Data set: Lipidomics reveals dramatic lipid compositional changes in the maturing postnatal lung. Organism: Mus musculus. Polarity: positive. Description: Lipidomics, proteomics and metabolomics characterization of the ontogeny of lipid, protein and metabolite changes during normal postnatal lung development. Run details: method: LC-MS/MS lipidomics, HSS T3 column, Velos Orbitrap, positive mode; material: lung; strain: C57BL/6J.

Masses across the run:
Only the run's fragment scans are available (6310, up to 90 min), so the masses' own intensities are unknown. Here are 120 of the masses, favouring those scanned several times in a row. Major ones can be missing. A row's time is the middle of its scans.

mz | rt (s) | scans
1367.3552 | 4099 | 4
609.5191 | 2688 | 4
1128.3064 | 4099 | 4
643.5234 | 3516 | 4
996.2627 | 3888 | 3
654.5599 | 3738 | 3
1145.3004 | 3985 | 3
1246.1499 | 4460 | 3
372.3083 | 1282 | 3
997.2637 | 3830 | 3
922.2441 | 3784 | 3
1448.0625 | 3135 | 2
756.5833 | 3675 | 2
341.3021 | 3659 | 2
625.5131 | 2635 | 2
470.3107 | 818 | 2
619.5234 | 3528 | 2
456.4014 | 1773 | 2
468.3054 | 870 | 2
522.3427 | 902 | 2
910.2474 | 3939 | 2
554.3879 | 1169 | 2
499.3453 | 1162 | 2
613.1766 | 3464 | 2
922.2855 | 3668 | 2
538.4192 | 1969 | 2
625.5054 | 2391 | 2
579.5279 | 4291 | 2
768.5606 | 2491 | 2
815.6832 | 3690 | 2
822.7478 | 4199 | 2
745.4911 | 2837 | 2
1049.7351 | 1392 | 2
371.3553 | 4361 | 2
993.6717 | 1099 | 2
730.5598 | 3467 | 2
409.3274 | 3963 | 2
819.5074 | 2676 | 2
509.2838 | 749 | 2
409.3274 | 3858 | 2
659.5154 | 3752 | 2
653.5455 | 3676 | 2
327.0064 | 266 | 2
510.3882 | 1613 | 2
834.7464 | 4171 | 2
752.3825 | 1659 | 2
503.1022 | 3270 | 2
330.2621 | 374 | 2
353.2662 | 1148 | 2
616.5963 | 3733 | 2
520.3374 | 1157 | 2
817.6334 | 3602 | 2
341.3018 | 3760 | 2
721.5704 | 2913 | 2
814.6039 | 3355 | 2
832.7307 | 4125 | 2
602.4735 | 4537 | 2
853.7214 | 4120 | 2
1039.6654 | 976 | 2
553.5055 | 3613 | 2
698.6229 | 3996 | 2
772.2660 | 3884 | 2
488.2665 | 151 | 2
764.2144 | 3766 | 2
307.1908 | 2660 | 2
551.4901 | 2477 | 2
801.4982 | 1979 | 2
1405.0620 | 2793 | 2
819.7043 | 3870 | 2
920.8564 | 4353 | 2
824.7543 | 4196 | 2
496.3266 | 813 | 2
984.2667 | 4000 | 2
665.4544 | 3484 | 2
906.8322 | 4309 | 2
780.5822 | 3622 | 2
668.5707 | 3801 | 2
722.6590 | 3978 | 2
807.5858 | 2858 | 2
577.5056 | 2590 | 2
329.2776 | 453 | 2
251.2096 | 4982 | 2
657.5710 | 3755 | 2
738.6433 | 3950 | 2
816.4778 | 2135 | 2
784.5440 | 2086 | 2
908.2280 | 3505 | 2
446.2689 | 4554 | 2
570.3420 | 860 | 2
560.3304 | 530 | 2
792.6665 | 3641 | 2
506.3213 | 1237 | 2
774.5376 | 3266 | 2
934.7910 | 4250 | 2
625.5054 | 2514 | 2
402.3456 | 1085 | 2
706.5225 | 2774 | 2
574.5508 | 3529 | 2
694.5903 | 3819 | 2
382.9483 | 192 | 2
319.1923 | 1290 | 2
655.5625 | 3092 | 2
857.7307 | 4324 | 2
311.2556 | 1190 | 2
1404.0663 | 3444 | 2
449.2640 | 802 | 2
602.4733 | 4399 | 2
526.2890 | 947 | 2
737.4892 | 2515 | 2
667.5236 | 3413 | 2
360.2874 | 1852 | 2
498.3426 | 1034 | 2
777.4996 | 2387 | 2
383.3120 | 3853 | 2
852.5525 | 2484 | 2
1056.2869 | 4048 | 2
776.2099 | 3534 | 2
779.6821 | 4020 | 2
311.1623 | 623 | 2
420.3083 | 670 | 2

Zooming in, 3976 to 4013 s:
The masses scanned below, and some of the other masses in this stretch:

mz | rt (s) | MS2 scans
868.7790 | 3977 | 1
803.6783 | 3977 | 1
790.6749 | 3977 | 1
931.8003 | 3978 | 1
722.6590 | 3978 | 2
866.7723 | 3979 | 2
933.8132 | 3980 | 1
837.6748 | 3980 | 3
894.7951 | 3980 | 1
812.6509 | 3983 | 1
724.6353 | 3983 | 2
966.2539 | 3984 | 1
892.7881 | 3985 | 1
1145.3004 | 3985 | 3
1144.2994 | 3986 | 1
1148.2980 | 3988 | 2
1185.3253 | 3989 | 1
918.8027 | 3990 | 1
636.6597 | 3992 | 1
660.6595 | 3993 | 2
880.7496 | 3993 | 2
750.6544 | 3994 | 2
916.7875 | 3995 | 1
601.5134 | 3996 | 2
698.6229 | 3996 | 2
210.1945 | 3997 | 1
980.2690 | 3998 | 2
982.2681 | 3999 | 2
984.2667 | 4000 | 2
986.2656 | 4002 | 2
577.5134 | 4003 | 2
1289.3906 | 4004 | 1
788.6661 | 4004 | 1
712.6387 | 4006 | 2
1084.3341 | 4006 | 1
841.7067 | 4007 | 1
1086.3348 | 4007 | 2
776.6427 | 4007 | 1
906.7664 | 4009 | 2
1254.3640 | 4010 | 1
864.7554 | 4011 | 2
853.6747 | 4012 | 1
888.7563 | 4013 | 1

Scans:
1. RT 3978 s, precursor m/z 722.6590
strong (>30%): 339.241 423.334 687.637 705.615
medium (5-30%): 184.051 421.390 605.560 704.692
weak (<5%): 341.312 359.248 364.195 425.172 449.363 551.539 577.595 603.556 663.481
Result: Ion formula C45H88NO5+; adduct and structure open. A better scan would help confirm this. Much of the strong signal is not assigned to this ion.

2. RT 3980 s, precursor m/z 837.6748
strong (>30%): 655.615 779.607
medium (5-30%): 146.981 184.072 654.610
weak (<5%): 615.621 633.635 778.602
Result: Ion formula C47H95N2NaO6P+; adduct and structure open.
Fragment ions:
  146.981 C2H5NaO4P+
  654.610 C42H81NNaO2+

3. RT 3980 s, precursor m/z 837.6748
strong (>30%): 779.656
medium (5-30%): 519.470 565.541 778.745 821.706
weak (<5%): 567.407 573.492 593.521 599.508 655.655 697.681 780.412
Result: Ion formula C47H95N2NaO6P+; adduct and structure open. A better scan would help confirm this.

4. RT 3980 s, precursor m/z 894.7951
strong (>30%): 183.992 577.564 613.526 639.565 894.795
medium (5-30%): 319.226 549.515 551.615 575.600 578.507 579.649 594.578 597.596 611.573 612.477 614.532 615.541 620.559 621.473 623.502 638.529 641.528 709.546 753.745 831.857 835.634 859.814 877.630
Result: Ion formula probably C55H106NO7+. The selected precursor is its M+2 isotope peak.

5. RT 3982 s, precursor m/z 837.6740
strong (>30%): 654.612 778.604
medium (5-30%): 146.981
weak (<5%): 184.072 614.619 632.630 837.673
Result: Likely the lipid SM 42:1;O2 (C47H95N2O6P, [M+Na]+).
Fragment ions:
  146.981 C2H5NaO4P+
  778.604 C44H86NNaO6P+ (loss of C3H9N)
  837.673 precursor

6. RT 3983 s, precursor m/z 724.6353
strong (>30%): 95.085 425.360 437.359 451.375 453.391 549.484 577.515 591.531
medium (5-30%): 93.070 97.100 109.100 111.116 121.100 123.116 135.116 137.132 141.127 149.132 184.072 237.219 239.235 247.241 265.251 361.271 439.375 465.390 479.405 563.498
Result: Level 3: TG 41:1 | C44H82O6 | [M+NH4]+.
Fragment ions:
  93.070 C7H9+
  95.085 C7H11+
  97.100 C7H13+
  109.100 C8H13+
  111.116 C8H15+
  121.100 C9H13+
  123.116 C9H15+
  135.116 C10H15+
  137.132 C10H17+
  141.127 C9H17O+
  149.132 C11H17+
  239.235 C16H31O+
  247.241 C18H31+
  265.251 C18H33O+
  361.271 C23H37O3+
  425.360 C26H49O4+
  437.359 C27H49O4+
  439.375 C27H51O4+
  451.375 C28H51O4+
  453.391 C28H53O4+
  465.390 C29H53O4+
  479.405 C30H55O4+
  549.484 C35H65O4+
  563.498 C36H67O4+
  577.515 C37H69O4+
  591.531 C38H71O4+

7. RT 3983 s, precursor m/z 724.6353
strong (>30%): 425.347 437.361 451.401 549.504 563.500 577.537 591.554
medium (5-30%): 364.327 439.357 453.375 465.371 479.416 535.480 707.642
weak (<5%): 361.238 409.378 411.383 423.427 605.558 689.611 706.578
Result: Ion formula C44H86NO6+; adduct and structure open. Likely class: Glycerolipids. A better scan would help confirm this.
Fragment ions:
  437.361 C27H49O4+
  563.500 C36H67O4+

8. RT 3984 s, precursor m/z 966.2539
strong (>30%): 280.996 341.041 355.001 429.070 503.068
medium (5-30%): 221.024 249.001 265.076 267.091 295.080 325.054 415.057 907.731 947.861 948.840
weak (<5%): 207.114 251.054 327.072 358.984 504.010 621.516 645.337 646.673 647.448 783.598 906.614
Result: Reads as siloxane background ion. A better scan would help confirm this.

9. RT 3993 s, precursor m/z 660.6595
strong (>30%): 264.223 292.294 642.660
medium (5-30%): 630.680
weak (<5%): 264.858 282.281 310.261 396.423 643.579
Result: Ion formula probably C44H86NO2+. A better scan would help confirm this.

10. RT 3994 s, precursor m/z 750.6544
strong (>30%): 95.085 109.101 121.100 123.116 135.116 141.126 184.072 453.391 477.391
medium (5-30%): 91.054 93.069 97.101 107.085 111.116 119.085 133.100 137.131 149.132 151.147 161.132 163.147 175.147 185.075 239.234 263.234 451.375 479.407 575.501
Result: Level 3: TG 43:2 | C46H84O6 | [M+NH4]+.
Fragment ions:
  91.054 C7H7+
  93.069 C7H9+
  95.085 C7H11+
  97.101 C7H13+
  107.085 C8H11+
  109.101 C8H13+
  111.116 C8H15+
  119.085 C9H11+
  121.100 C9H13+
  123.116 C9H15+
  133.100 C10H13+
  135.116 C10H15+
  137.131 C10H17+
  141.126 C9H17O+
  149.132 C11H17+
  151.147 C11H19+
  161.132 C12H17+
  163.147 C12H19+
  175.147 C13H19+
  239.234 C16H31O+
  451.375 C28H51O4+
  453.391 C28H53O4+
  477.391 C30H53O4+
  479.407 C30H55O4+
  575.501 C37H67O4+

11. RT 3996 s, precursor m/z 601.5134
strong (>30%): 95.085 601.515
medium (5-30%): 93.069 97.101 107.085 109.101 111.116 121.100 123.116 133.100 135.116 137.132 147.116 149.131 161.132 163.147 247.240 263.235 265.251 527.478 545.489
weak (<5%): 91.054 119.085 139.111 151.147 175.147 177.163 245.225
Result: C39H69O4+; most likely C39H70O5 as [M+H-H2O]+. No structure assigned.
Fragment ions:
  91.054 C7H7+
  93.069 C7H9+
  95.085 C7H11+
  97.101 C7H13+
  107.085 C8H11+
  109.101 C8H13+
  111.116 C8H15+
  119.085 C9H11+
  121.100 C9H13+
  123.116 C9H15+
  133.100 C10H13+
  135.116 C10H15+
  137.132 C10H17+
  139.111 C9H15O+
  147.116 C11H15+
  149.131 C11H17+
  151.147 C11H19+
  161.132 C12H17+
  163.147 C12H19+
  175.147 C13H19+
  177.163 C13H21+
  245.225 C18H29+
  247.240 C18H31+
  263.235 C18H31O+
  265.251 C18H33O+
  527.478 C36H63O2+ (loss of C3H6O2)
  545.489 C36H65O3+ (loss of C3H4O)
  601.515 precursor

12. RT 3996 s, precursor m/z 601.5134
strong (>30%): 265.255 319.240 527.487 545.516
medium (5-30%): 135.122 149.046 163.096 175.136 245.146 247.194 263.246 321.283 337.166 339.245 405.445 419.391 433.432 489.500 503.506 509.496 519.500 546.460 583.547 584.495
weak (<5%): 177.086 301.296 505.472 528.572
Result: Ion formula probably C39H69O4+. A better scan would help confirm this. Much of the strong signal is not assigned to this ion.

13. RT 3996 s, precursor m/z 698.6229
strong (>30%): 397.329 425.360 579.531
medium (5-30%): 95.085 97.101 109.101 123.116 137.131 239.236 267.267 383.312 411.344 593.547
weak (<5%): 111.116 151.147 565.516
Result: Lipid: TG 39:0 (C42H80O6, [M+NH4]+).
Fragment ions:
  95.085 C7H11+
  97.101 C7H13+
  109.101 C8H13+
  123.116 C9H15+
  137.131 C10H17+
  239.236 C16H31O+
  267.267 C18H35O+
  383.312 C23H43O4+
  397.329 C24H45O4+
  411.344 C25H47O4+
  425.360 C26H49O4+
  565.516 C36H69O4+
  579.531 C37H71O4+
  593.547 C38H73O4+

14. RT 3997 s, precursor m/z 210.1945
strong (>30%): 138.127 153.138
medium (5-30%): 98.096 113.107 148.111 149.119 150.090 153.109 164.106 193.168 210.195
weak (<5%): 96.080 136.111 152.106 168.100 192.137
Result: C12H24N3+; most likely C12H23N3 as [M+H]+. No structure assigned.
Fragment ions:
  96.080 C6H10N+
  98.096 C6H12N+
  113.107 C6H13N2+ (loss of C6H11N)
  138.127 C9H16N+ (loss of C3H8N2)
  153.138 C9H17N2+ (loss of C3H7N)
  193.168 C12H21N2+ (loss of NH3)
  210.195 precursor

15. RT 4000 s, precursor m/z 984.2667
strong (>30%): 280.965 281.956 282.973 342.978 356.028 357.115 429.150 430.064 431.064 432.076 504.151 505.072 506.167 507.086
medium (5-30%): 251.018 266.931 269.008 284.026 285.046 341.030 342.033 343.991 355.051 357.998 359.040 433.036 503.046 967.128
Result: Reads as siloxane background ion. A better scan would help confirm this.

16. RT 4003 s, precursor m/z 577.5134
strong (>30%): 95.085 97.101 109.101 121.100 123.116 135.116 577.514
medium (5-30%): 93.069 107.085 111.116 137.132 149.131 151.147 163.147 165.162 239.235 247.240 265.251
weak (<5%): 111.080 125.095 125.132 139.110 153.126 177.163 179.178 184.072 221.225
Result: Ion formula C37H69O4+; adduct and structure open. Likely class: Glycerolipids.
Fragment ions:
  93.069 C7H9+
  95.085 C7H11+
  97.101 C7H13+
  107.085 C8H11+
  109.101 C8H13+
  111.116 C8H15+
  121.100 C9H13+
  123.116 C9H15+
  125.132 C9H17+
  135.116 C10H15+
  137.132 C10H17+
  149.131 C11H17+
  151.147 C11H19+
  163.147 C12H19+
  165.162 C12H21+
  239.235 C16H31O+
  247.240 C18H31+
  265.251 C18H33O+
  577.514 precursor

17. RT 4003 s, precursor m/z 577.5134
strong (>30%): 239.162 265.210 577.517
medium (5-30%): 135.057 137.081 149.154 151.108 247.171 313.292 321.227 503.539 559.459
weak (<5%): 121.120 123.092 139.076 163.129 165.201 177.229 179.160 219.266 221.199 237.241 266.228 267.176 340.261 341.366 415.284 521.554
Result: Ion formula C37H69O4+; adduct and structure open. A better scan would help confirm this.

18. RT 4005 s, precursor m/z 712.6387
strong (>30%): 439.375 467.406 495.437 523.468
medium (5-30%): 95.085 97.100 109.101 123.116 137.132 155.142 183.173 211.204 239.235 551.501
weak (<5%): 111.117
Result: Lipid: TG 40:0 (C43H82O6, [M+NH4]+).
Fragment ions:
  95.085 C7H11+
  97.100 C7H13+
  109.101 C8H13+
  123.116 C9H15+
  137.132 C10H17+
  155.142 C10H19O+
  183.173 C12H23O+
  211.204 C14H27O+
  239.235 C16H31O+
  439.375 C27H51O4+
  467.406 C29H55O4+
  495.437 C31H59O4+
  523.468 C33H63O4+
  551.501 C35H67O4+

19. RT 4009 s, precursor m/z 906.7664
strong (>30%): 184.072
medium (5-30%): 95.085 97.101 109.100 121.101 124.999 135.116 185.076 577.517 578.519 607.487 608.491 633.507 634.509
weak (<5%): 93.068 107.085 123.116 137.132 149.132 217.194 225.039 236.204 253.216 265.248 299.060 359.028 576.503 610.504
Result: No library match. No formula scored well. By mass alone: 135.116 C10H15+, 121.101 C9H13+, 109.100 C8H13+, 97.101 C7H13+, 95.085 C7H11+.

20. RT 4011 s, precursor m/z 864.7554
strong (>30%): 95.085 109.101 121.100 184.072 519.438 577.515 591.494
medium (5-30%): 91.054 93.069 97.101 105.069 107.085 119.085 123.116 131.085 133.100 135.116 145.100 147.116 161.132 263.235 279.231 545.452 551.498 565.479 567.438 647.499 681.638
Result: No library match. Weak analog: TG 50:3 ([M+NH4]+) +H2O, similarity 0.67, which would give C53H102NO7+. No formula scored well. By mass alone: 161.132 C12H17+, 147.116 C11H15+, 145.100 C11H13+, 135.116 C10H15+, 133.100 C10H13+, 131.085 C10H11+, 123.116 C9H15+, 121.100 C9H13+, 119.085 C9H11+, 109.101 C8H13+, 107.085 C8H11+, 105.069 C8H9+, 97.101 C7H13+, 95.085 C7H11+, 93.069 C7H9+, 91.054 C7H7+.

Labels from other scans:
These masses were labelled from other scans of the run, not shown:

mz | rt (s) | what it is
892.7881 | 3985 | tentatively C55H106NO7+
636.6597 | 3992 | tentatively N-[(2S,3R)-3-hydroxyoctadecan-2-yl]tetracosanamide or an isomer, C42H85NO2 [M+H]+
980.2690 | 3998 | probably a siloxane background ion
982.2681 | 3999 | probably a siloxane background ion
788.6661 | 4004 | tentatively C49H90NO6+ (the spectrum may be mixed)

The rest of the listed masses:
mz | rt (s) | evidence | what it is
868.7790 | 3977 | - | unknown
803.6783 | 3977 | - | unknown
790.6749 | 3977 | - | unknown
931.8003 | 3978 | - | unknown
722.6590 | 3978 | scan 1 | probably C45H88NO5+ (the spectrum may be mixed)
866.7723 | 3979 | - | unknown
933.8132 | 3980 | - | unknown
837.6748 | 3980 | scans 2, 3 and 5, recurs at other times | likely SM 42:1;O2, C47H95N2O6P [M+Na]+ (perhaps background, or a peak's tail)
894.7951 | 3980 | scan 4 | perhaps an isotope peak of C55H106NO7+
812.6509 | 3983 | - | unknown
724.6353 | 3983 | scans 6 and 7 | TG 41:1, C44H82O6 [M+NH4]+
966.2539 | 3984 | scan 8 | probably a siloxane background ion
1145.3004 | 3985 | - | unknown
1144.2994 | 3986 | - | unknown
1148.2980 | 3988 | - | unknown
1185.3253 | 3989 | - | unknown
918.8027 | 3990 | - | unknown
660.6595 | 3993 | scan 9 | tentatively C44H86NO2+
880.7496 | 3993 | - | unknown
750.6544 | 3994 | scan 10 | TG 43:2, C46H84O6 [M+NH4]+
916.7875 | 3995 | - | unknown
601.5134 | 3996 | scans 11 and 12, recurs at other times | probably C39H70O5 [M+H-H2O]+ (perhaps background, or a peak's tail)
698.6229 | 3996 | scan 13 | TG 39:0, C42H80O6 [M+NH4]+
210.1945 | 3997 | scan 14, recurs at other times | probably C12H23N3 [M+H]+ (perhaps background, or a peak's tail)
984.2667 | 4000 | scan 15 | probably a siloxane background ion
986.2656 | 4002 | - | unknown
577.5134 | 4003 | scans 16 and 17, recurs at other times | C37H69O4+ (perhaps background, or a peak's tail)
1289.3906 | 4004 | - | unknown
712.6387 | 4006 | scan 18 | TG 40:0, C43H82O6 [M+NH4]+
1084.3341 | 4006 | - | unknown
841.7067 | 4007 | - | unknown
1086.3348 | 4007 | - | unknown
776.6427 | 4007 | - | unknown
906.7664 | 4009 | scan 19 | unknown
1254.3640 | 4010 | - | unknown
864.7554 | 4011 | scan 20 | unknown
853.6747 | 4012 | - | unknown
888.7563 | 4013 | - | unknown